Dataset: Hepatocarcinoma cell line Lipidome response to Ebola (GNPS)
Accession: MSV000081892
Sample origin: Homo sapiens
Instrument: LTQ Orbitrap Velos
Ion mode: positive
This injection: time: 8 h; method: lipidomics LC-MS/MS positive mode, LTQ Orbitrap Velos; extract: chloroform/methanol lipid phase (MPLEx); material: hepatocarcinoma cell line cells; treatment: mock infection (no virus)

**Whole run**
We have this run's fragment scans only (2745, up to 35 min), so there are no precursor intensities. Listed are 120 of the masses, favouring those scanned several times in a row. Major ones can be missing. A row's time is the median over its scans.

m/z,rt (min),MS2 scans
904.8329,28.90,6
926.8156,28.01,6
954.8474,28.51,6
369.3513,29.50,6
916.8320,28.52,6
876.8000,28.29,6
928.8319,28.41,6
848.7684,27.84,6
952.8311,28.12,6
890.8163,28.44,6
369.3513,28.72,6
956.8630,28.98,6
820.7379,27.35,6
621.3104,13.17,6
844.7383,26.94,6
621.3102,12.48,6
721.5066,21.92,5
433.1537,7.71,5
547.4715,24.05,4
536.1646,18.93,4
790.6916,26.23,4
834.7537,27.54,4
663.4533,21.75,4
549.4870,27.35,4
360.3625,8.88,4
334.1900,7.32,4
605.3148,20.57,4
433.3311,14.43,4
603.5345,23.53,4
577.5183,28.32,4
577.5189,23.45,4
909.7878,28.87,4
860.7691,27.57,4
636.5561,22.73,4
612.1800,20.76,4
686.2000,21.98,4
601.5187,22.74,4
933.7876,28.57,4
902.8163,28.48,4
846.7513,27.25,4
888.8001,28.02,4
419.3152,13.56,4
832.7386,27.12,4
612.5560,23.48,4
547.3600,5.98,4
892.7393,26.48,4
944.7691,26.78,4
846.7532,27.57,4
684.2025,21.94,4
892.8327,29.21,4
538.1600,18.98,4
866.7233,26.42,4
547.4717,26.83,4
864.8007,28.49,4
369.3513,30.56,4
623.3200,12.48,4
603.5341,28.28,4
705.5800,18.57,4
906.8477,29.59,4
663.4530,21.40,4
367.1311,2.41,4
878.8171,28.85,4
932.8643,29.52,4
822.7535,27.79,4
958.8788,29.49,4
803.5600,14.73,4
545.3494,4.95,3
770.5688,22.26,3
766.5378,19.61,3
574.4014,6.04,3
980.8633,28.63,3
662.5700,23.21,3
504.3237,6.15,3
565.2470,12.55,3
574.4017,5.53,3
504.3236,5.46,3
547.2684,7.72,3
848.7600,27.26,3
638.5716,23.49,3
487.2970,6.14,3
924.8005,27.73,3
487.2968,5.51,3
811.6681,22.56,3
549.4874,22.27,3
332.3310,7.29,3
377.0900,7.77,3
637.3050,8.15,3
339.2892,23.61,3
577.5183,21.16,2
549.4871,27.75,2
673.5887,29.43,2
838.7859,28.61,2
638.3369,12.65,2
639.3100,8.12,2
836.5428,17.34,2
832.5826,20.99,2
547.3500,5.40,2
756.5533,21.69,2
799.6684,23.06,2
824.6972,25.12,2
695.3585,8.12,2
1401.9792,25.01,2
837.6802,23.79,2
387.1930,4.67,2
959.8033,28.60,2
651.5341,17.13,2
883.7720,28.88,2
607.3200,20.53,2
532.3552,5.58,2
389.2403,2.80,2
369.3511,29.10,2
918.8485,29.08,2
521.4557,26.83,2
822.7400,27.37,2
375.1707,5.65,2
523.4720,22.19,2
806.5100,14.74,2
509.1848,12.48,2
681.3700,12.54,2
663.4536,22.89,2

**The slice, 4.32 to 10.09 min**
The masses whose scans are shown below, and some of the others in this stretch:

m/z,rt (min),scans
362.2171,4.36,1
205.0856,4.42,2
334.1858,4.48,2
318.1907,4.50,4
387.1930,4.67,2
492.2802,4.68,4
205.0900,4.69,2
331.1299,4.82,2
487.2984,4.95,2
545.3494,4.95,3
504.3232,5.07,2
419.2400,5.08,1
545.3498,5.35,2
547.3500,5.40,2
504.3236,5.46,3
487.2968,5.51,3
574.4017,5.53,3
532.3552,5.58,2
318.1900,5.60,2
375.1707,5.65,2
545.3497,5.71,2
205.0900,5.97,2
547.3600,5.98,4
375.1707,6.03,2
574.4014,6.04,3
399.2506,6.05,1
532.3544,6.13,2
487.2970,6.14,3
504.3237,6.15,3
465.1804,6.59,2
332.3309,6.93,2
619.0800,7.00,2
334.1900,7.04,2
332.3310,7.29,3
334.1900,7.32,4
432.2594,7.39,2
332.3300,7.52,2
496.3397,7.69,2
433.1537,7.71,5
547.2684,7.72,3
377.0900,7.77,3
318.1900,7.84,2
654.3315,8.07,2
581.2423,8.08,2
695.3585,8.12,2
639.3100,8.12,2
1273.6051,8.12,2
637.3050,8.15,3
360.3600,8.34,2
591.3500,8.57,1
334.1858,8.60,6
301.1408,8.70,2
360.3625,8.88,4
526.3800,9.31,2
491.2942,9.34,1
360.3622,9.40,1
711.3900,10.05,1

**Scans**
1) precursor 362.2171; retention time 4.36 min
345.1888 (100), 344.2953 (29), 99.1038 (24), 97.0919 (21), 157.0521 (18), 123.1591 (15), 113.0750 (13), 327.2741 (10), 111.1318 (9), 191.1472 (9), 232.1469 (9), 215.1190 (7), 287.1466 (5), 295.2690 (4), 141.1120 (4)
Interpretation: The ion is C17H32NO7+. A better scan would help confirm this.

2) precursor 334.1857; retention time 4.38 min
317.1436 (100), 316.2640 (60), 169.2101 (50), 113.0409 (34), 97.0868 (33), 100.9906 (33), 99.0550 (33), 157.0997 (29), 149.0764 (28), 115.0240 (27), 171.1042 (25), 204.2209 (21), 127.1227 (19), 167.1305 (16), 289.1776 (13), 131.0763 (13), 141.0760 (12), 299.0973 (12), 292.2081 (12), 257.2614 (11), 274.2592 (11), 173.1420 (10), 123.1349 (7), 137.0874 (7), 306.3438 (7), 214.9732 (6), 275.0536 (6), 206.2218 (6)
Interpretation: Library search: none. No confident formula. Fragments with one fitting formula: 127.1227 C7H15N2+, 99.0550 C4H7N2O+.

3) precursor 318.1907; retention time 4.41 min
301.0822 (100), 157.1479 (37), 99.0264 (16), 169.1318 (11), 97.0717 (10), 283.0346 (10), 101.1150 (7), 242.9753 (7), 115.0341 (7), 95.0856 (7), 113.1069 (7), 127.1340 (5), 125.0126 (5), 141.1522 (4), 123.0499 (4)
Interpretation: The ion is C15H28NO6+. A better scan would help confirm this. Much of the strong signal is not assigned to this ion.

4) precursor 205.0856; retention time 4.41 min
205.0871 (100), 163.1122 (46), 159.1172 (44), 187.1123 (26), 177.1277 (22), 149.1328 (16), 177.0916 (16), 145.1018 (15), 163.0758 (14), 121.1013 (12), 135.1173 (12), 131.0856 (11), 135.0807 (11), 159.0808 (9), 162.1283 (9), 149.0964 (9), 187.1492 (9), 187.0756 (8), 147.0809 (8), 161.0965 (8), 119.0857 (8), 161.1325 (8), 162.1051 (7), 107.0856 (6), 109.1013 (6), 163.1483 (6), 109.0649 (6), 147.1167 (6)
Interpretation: Best ion formula, uncertain: C12H13O3+. The call may need more than this one scan.

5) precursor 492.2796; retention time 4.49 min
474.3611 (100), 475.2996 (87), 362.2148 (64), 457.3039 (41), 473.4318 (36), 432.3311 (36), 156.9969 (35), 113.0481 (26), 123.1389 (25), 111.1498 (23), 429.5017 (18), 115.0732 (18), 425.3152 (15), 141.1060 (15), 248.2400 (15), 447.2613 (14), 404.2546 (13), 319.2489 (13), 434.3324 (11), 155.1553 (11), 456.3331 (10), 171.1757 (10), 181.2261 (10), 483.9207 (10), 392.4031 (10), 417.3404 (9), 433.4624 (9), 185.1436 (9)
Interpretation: The ion is C23H42NO10+. A better scan would help confirm this. Much of the strong signal is not assigned to this ion.

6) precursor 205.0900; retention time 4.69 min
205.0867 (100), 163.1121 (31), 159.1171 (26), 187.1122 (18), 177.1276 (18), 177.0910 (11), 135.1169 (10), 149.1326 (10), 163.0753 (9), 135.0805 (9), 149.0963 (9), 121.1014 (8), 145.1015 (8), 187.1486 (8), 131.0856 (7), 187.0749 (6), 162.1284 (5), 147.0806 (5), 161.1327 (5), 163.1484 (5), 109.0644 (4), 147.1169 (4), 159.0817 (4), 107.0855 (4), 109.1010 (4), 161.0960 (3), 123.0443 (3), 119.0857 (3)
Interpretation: Best ion formula, uncertain: C9H17O3S+. The call may need more than this one scan.

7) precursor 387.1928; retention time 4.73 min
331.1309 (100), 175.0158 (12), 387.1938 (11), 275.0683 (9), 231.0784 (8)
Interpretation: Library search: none. Tentative formulas, best first: C19H32O6P+, score 0.60; C24H28NaO3+, score 0.10. If C19H32O6P+: fragments: 331.1309 C15H24O6P+, 275.0683 C11H16O6P+, 231.0784 C10H16O4P+, 175.0158 C6H8O4P+. Neutral losses: C4H8 to 331.1309.

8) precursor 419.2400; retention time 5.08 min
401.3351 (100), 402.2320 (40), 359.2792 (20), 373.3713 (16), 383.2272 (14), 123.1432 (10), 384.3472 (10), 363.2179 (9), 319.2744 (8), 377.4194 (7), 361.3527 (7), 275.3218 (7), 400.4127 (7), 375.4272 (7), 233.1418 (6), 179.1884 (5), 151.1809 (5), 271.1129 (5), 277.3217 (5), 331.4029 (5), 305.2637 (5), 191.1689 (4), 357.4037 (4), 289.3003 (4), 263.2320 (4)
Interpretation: Best ion formula, uncertain: C22H36NaO6+. Much of the strong signal is not assigned to this ion.

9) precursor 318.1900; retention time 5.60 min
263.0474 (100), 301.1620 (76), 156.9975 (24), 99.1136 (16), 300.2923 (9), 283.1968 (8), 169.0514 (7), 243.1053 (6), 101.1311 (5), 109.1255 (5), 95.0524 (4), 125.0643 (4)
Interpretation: The ion is C15H28NO6+. A better scan would help confirm this. Much of the strong signal is not assigned to this ion.

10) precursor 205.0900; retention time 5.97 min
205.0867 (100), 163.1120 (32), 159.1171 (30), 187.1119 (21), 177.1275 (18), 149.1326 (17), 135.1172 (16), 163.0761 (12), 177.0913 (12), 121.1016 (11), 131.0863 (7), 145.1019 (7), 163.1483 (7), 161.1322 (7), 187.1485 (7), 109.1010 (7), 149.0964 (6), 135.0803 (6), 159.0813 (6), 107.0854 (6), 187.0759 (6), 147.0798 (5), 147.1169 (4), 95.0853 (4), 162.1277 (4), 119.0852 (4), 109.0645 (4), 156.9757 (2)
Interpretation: Best ion formula, uncertain: C9H17O3S+. The call may need more than this one scan.

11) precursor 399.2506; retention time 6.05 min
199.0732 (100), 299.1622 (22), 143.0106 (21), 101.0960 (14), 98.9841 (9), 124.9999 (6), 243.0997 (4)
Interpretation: Level 2: Tri(butoxyethyl)phosphate | C18H39O7P | [M+H]+ | CCCCOCCOP(=O)(OCCOCCCC)OCCOCCCC.
Peak formulas, by exact mass: 98.9841: H4O4P+; 101.0960: C6H13O+ (piece *CCOCCCC); 124.9999: C2H6O4P+; 143.0106: C2H8O5P+; 199.0732: C6H16O5P+; 243.0997: C8H20O6P+; 299.1622: C12H28O6P+ (piece *OP(=O)(OCCOCCCC)OCCOCCCC)

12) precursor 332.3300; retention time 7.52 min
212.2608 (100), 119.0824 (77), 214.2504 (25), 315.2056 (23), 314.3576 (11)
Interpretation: The ion is C23H42N+. A better scan would help confirm this. Much of the strong signal is not assigned to this ion.

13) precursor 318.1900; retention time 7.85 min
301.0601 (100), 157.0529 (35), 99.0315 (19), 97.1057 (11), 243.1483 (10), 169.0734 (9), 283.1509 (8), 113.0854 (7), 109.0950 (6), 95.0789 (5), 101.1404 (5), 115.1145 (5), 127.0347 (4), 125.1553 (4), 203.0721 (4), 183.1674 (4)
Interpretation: The ion is C15H28NO6+. A better scan would help confirm this. Much of the strong signal is not assigned to this ion.

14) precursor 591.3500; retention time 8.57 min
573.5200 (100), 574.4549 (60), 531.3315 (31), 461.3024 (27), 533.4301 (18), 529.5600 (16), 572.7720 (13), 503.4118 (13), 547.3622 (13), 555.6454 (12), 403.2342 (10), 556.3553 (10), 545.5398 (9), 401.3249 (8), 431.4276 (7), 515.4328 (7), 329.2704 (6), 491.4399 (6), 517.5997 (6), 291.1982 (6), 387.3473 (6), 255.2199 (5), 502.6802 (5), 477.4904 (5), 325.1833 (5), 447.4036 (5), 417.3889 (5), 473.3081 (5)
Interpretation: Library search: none. No confident formula. Neutral losses: CO2 to 547.3622, C2H4O2 to 531.3315.

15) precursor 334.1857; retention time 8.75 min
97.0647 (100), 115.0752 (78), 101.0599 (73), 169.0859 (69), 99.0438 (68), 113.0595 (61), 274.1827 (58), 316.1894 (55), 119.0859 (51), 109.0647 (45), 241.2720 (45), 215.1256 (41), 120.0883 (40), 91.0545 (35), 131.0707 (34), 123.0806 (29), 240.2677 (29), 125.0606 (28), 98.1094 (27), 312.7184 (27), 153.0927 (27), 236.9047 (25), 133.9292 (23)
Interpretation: Best ion formula, uncertain: C15H28NO7+. The call may need more than this one scan.
Peak formulas, by exact mass: 91.0545: C7H7+; 97.0647: C6H9O+; 99.0438: C5H7O2+; 101.0599: C5H9O2+; 109.0647: C7H9O+; 113.0595: C6H9O2+; 115.0752: C6H11O2+; 119.0859: C9H11+; 123.0806: C8H11O+; 125.0606: C7H9O2+; 131.0707: C6H11O3+; 169.0859: C9H13O3+

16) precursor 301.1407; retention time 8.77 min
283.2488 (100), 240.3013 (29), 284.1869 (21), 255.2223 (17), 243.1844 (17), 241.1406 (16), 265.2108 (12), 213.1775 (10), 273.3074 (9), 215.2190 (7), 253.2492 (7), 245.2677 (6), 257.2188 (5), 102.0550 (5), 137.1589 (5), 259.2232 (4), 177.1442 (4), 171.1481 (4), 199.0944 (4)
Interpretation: The ion is C16H22NaO4+. Another ion of the same compound would help confirm this. Much of the strong signal is not assigned to this ion.

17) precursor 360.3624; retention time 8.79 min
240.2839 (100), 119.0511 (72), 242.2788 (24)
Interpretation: The ion is C25H46N+. A better scan would help confirm this. Much of the strong signal is not assigned to this ion.

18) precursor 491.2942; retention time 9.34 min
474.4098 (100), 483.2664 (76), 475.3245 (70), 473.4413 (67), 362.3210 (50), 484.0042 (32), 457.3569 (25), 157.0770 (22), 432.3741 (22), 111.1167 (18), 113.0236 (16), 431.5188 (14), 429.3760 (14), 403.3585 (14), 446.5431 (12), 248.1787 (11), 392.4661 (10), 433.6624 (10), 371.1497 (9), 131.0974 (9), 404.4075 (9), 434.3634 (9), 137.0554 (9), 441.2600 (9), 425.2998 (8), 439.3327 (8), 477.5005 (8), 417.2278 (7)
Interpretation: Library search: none. No confident formula. Fragments with one fitting formula: 113.0236 C5H5O3+, 111.1167 C8H15+.

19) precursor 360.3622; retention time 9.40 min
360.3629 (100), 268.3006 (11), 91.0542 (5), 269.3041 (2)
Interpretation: Cetalkonium, CCCCCCCCCCCCCCCC[N+](C)(C)Cc1ccccc1 or a close isomer (C25H46N, [M]+).
Peak formulas, by exact mass: 91.0542: C7H7+; 268.3006: C18H38N+ loss of C7H8; 360.3629: C25H46N+ (precursor)

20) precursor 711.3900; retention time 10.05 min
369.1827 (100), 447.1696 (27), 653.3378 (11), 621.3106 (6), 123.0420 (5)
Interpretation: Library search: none. No confident formula.

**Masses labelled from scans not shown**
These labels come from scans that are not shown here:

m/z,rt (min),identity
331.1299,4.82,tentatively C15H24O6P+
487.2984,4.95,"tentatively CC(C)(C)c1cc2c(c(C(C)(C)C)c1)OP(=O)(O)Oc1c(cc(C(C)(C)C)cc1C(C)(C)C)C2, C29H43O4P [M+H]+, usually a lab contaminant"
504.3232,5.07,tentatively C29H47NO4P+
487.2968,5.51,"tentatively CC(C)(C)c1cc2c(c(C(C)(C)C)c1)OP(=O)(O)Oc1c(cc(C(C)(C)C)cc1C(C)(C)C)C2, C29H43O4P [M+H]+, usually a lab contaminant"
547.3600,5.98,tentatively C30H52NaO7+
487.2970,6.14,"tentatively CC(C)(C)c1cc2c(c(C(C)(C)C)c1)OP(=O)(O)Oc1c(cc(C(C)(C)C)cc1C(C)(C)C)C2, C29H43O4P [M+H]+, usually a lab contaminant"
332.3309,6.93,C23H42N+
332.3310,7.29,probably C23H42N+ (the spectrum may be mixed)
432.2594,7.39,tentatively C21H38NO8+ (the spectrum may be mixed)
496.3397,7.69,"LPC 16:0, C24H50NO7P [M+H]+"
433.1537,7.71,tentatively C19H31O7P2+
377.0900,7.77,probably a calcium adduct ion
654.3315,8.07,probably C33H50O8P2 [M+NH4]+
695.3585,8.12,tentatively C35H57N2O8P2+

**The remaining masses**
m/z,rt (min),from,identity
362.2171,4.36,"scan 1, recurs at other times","probably C17H32NO7+ (perhaps background, or a peak's tail)"
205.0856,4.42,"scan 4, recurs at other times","tentatively C12H13O3+ (perhaps background, or a peak's tail)"
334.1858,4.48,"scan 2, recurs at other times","unassigned (perhaps background, or a peak's tail)"
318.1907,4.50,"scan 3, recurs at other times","probably C15H28NO6+ (the spectrum may be mixed) (perhaps background, or a peak's tail)"
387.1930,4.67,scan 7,unassigned
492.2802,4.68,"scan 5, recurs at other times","probably C23H42NO10+ (the spectrum may be mixed) (perhaps background, or a peak's tail)"
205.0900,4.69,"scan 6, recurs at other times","tentatively C9H17O3S+ (perhaps background, or a peak's tail)"
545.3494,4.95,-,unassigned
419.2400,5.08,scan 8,tentatively C22H36NaO6+ (the spectrum may be mixed)
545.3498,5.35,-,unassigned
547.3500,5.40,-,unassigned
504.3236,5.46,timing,"probably [M+NH4]+ of the molecule that gives 487.2968 (C29H43O4P), usually a lab contaminant"
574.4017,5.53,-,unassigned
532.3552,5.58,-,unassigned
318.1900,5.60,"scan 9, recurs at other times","probably C15H28NO6+ (the spectrum may be mixed) (perhaps background, or a peak's tail)"
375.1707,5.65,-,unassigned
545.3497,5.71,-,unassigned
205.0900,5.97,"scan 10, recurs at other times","tentatively C9H17O3S+ (perhaps background, or a peak's tail)"
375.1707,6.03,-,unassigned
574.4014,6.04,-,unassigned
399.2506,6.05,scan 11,"putatively Tri(butoxyethyl)phosphate, C18H39O7P [M+H]+, usually a lab contaminant"
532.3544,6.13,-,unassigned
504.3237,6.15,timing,"probably [M+NH4]+ of the molecule that gives 487.2970 (C29H43O4P), usually a lab contaminant"
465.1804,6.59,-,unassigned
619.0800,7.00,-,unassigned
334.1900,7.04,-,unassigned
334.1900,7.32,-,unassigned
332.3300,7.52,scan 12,probably C23H42N+ (the spectrum may be mixed)
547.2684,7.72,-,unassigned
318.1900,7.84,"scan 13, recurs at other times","probably C15H28NO6+ (the spectrum may be mixed) (perhaps background, or a peak's tail)"
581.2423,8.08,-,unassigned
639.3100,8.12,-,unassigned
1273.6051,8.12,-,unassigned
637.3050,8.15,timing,probably [M+H]+ of the molecule that gives 654.3315 (C33H50O8P2)
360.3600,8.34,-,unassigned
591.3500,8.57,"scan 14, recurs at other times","unassigned (perhaps background, or a peak's tail)"
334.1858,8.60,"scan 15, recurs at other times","tentatively C15H28NO7+ (perhaps background, or a peak's tail)"
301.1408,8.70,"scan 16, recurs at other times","probably C16H22NaO4+ (the spectrum may be mixed) (perhaps background, or a peak's tail)"
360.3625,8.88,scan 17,probably C25H46N+ (the spectrum may be mixed)
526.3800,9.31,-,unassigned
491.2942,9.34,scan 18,unassigned
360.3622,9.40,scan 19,"Cetalkonium or an isomer, C25H46N [M]+, usually a lab contaminant"
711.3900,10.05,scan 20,unassigned

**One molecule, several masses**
- At 5.51 min, 2 masses probably come from one molecule, tentatively CC(C)(C)c1cc2c(c(C(C)(C)C)c1)OP(=O)(O)Oc1c(cc(C(C)(C)C)cc1C(C)(C)C)C2 (C29H43O4P), usually a lab contaminant: 487.2968 [M+H]+ and 504.3236 [M+NH4]+.
- At 6.14 min, 2 masses probably come from one molecule, tentatively CC(C)(C)c1cc2c(c(C(C)(C)C)c1)OP(=O)(O)Oc1c(cc(C(C)(C)C)cc1C(C)(C)C)C2 (C29H43O4P), usually a lab contaminant: 487.2970 [M+H]+ and 504.3237 [M+NH4]+.
- At 8.07 min, 2 masses probably come from one molecule, C33H50O8P2: 654.3315 [M+NH4]+ and 637.3050 [M+H]+.